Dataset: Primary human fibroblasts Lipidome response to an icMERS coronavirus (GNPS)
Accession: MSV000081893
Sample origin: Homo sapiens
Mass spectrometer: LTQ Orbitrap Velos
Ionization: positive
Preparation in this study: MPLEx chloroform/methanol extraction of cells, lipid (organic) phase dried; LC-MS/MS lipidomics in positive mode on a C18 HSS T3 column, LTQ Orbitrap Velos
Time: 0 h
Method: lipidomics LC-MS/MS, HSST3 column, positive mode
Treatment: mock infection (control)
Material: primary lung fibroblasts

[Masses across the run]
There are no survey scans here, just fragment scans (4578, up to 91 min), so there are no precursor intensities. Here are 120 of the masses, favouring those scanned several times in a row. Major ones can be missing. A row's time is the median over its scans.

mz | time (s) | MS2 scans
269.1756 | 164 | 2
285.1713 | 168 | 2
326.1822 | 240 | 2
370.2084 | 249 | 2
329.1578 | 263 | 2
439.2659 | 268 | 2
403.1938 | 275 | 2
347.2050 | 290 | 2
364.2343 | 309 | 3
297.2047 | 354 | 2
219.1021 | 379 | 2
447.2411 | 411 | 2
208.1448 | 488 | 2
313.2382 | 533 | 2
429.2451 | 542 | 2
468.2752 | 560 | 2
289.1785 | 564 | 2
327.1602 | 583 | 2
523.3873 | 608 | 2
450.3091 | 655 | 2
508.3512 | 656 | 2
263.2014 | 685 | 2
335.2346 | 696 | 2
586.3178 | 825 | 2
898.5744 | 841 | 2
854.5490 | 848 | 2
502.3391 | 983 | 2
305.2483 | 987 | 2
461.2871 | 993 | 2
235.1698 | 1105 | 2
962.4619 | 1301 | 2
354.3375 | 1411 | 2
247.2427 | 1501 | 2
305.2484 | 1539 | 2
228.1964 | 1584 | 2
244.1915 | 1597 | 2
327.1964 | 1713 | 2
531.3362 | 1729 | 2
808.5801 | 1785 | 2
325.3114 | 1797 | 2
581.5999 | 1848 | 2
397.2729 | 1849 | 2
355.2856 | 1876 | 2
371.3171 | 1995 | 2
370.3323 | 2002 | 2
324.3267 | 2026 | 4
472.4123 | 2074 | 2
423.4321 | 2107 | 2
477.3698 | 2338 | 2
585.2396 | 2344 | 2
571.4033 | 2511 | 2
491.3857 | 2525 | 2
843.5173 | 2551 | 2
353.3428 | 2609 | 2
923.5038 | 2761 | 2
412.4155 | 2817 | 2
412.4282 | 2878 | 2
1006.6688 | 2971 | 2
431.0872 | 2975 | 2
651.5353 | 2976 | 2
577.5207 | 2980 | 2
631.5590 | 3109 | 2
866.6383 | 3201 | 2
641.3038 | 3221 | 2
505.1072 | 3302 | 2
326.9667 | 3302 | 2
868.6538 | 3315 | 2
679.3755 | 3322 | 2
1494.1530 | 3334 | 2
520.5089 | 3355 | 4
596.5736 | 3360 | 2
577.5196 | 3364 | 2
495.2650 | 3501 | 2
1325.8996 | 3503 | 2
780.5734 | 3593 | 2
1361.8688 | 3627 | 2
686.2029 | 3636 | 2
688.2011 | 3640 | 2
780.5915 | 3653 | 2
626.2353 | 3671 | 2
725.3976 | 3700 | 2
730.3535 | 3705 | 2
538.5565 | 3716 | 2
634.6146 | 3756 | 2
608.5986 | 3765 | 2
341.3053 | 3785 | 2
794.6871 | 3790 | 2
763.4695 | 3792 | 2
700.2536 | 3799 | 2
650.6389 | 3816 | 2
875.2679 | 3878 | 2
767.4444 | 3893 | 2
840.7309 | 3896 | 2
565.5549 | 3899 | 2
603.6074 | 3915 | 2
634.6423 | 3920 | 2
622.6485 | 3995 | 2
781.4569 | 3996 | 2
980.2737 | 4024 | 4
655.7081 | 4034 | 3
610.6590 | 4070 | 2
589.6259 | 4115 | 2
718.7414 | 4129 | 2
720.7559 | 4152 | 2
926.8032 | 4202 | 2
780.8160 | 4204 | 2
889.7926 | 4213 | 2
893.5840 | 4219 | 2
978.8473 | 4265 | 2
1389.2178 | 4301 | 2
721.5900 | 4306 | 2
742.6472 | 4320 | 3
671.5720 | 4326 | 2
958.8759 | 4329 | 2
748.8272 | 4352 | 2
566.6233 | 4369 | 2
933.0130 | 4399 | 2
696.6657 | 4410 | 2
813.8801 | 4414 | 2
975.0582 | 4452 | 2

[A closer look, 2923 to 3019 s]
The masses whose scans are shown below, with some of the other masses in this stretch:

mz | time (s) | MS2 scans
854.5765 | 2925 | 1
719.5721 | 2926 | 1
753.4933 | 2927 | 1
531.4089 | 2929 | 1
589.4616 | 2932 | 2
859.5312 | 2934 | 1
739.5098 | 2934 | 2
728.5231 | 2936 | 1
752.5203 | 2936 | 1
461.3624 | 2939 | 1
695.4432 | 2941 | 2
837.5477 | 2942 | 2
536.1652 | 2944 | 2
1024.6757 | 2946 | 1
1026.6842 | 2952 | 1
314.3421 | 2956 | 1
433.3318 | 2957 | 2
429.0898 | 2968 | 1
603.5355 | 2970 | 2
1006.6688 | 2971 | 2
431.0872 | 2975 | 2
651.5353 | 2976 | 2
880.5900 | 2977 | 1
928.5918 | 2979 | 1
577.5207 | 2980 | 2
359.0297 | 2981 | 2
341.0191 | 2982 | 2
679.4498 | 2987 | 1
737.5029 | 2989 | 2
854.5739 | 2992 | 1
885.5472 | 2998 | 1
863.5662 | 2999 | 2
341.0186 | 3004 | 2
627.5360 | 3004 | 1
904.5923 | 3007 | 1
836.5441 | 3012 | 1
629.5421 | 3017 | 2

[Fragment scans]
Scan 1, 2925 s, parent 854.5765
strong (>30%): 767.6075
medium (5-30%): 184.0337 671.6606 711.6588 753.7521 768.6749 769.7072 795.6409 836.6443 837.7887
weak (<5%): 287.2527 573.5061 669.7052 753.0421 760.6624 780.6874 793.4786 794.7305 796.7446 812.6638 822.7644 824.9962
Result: Best ion formula, uncertain: C43H85NO13P+.

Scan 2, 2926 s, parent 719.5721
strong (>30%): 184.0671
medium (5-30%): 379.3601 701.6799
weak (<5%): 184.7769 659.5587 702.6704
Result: Best ion formula, uncertain: C39H80N2O7P+. A better scan would help confirm this. Much of the strong signal is not assigned to this ion.

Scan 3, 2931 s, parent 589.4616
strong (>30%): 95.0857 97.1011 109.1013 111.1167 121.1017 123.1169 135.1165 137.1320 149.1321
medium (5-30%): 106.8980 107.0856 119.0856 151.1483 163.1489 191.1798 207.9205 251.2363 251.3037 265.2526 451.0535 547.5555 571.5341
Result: Small ions: 163.1489 C12H19+, 151.1483 C11H19+, 135.1165 C10H15+, 123.1169 C9H15+, 121.1017 C9H13+, 119.0856 C9H11+, 111.1167 C8H15+, 109.1013 C8H13+, 107.0856 C8H11+, 97.1011 C7H13+, 95.0857 C7H11+. Ranked ion formulas (unconfirmed): C40H61O3+, score 0.29; C33H66O6P+, score 0.19.

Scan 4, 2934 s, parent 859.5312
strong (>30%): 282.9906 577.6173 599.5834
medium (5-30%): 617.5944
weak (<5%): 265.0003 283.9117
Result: Ion formula C43H81NaO13P+; adduct and structure open. A better scan would help confirm this.

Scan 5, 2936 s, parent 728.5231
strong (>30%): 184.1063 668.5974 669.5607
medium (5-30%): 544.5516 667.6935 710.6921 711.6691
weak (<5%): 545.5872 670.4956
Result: Best ion formula, uncertain: C40H75NO8P+. A better scan would help confirm this. Much of the strong signal is not assigned to this ion.

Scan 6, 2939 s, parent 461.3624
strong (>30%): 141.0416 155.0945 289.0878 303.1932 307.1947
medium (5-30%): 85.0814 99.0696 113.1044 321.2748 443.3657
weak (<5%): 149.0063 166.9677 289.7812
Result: Best ion formula, uncertain: C29H49O4+. A better scan would help confirm this. Much of the strong signal is not assigned to this ion.

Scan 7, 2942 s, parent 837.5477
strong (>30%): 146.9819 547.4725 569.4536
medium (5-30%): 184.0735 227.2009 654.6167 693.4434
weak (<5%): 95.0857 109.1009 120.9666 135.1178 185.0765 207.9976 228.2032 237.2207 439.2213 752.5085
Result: Best ion formula, uncertain: C43H82O13P+. Another ion of the same compound would help confirm this. Confidence 0.71.
Assigned peaks:
  227.2009 = C14H27O2+
  547.4725 = C35H63O4+
  569.4536 = C30H66O7P+

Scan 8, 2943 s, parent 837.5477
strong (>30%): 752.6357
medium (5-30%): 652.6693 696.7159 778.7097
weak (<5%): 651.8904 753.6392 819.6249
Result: Best ion formula, uncertain: C43H82O13P+. Another ion of the same compound would help confirm this. Much of the strong signal is not assigned to this ion.

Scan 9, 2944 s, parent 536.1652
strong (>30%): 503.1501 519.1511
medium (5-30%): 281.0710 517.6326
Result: Reads as siloxane background ion. A better scan would help confirm this. Confidence 0.93.

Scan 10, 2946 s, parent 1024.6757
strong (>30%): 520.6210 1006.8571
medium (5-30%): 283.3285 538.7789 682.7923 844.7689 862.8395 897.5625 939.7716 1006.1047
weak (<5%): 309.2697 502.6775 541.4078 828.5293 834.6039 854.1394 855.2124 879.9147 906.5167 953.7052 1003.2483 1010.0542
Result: Best ion formula, uncertain: C52H98NO18+. Another ion of the same compound would help confirm this. Much of the strong signal is not assigned to this ion.

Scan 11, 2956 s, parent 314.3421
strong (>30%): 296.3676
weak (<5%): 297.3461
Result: Best ion formula, uncertain: C20H44NO+. A better scan would help confirm this. Much of the strong signal is not assigned to this ion.

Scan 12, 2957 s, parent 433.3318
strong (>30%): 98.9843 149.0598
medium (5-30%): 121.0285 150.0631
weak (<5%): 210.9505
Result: Best ion formula, uncertain: C27H45O4+. A better scan would help confirm this. Confidence 0.70.
Assigned peaks:
  121.0285 = C7H5O2+
  149.0598 = C9H9O2+

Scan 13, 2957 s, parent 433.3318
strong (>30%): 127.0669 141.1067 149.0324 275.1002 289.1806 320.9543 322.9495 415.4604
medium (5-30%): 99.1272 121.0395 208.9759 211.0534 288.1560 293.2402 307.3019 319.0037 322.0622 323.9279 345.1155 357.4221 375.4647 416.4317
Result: Best ion formula, uncertain: C27H45O4+. A better scan would help confirm this.

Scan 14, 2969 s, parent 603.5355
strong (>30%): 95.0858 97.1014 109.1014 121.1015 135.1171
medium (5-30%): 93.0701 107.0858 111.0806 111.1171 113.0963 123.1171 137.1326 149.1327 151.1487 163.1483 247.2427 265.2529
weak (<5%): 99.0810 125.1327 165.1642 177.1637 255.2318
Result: Likely formula C39H72O5 ([M+H-H2O]+, ion C39H71O4+). Confidence 0.88. Likely class: Glycerolipids.
Assigned peaks:
  93.0701 = C7H9+
  95.0858 = C7H11+
  97.1014 = C7H13+
  107.0858 = C8H11+
  109.1014 = C8H13+
  111.0806 = C7H11O+
  111.1171 = C8H15+
  113.0963 = C7H13O+
  121.1015 = C9H13+
  123.1171 = C9H15+
  135.1171 = C10H15+
  137.1326 = C10H17+
  149.1327 = C11H17+
  151.1487 = C11H19+
  163.1483 = C12H19+
  165.1642 = C12H21+
  247.2427 = C18H31+
  255.2318 = C16H31O2+
  265.2529 = C18H33O+

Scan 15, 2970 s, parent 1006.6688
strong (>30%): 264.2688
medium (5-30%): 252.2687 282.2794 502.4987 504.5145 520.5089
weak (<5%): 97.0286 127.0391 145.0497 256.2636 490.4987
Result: Likely formula C52H97NO18 ([M+H-H2O]+, ion C52H96NO17+). Confidence 0.98. Likely class: Sphingolipids.
Ranked candidates for C52H97NO18 [M+H-H2O]+:
  CCCCCCCCCCCCCC=CC(O)C(COC1OC(CO)C(OC2OC(CO)C(OC3OC(CO)C(O)C(O)C3O)C(O)C2O)C(O)C1O)NC(=O)CCCCCCCCCCCCCCC: 24%
  iGb3Cer d18:1/16:0, CCCCCCCCCCCCCC=CC(O)C(COC1OC(CO)C(OC2OC(CO)C(O)C(OC3OC(CO)C(O)C(O)C3O)C2O)C(O)C1O)NC(=O)CCCCCCCCCCCCCCC: 6%
  CCCCCCCCCCCCCC=CC(O)C(COC1OC(COC2OC(COC3OC(CO)C(O)C(O)C3O)C(O)C(O)C2O)C(O)C(O)C1O)NC(=O)CCCCCCCCCCCCCCC: 4%
  something else: 66%
Assigned peaks:
  252.2687 = C17H34N+
  264.2688 = C18H34N+
  282.2794 = C18H36NO+
  502.4987 = C34H64NO+
  504.5145 = C34H66NO+

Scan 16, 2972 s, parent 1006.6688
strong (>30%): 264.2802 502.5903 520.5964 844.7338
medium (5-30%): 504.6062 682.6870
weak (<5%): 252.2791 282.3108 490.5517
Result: Ion formula C52H96NO17+; adduct and structure open. A better scan would help confirm this. Much of the strong signal is not assigned to this ion.

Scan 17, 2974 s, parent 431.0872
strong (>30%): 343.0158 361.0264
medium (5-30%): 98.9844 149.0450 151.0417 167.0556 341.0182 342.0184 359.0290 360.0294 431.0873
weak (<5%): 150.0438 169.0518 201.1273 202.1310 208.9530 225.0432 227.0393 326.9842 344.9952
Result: Reads as metal adduct ion. Confidence 0.54.

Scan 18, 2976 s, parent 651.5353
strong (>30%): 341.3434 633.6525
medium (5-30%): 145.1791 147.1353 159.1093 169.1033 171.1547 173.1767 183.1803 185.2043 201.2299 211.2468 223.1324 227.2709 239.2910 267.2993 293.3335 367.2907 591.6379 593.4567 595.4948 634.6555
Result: Likely formula C43H72O5 ([M+H-H2O]+, ion C43H71O4+). A better scan would help confirm this. Confidence 0.88.
Assigned peaks:
  223.1324 = C13H19O3+
  341.3434 = C22H45O2+
  593.4567 = C39H61O4+

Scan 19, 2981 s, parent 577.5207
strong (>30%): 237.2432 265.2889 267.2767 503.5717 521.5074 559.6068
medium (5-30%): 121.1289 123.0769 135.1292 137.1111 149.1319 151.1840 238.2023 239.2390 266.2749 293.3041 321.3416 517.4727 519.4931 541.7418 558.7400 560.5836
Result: Best ion formula, uncertain: C37H69O4+.

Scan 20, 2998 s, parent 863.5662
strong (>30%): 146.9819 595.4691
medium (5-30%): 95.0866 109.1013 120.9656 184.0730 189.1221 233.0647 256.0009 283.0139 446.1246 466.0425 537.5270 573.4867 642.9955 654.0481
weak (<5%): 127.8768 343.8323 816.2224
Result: Small ions: 109.1013 C8H13+, 95.0866 C7H11+.

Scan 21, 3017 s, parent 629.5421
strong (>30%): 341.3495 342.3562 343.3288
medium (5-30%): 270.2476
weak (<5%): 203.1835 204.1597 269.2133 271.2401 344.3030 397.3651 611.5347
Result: Best ion formula, uncertain: C41H71O4+. The selected precursor is its M+2 isotope peak.

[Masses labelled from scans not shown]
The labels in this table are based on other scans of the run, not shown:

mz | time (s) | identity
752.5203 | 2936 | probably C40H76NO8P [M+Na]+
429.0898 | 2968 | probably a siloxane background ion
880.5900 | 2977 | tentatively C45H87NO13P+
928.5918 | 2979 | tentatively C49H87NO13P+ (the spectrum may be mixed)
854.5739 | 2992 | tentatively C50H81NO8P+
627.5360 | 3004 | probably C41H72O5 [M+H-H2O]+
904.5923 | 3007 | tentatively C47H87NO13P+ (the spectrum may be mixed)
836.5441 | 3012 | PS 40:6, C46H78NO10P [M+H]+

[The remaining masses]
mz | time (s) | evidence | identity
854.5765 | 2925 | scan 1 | tentatively C43H85NO13P+
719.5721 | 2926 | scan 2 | tentatively C39H80N2O7P+ (the spectrum may be mixed)
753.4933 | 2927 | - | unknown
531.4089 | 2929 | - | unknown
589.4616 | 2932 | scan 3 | unknown
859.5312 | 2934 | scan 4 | probably C43H81NaO13P+
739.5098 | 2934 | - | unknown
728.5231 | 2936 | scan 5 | tentatively C40H75NO8P+ (the spectrum may be mixed)
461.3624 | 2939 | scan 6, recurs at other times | tentatively C29H49O4+ (the spectrum may be mixed) (perhaps background, or a peak's tail)
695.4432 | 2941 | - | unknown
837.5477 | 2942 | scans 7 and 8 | tentatively C43H82O13P+
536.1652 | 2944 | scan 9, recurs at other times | probably a siloxane background ion (perhaps background, or a peak's tail)
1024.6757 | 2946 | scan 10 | tentatively C52H98NO18+ (the spectrum may be mixed)
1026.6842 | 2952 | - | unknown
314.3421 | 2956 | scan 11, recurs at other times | tentatively C20H44NO+ (the spectrum may be mixed) (perhaps background, or a peak's tail)
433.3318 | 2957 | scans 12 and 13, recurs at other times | tentatively C27H45O4+ (perhaps background, or a peak's tail)
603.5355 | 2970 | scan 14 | probably C39H72O5 [M+H-H2O]+
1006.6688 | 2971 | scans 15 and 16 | probably C52H97NO18 [M+H-H2O]+
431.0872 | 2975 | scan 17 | probably a metal adduct ion
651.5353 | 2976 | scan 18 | probably C43H72O5 [M+H-H2O]+
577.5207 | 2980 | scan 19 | tentatively C37H69O4+
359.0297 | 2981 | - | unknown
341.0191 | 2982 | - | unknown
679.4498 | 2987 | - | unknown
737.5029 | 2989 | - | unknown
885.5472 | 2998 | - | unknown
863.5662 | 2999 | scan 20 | unknown
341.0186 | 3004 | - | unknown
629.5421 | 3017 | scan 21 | perhaps an isotope peak of C41H71O4+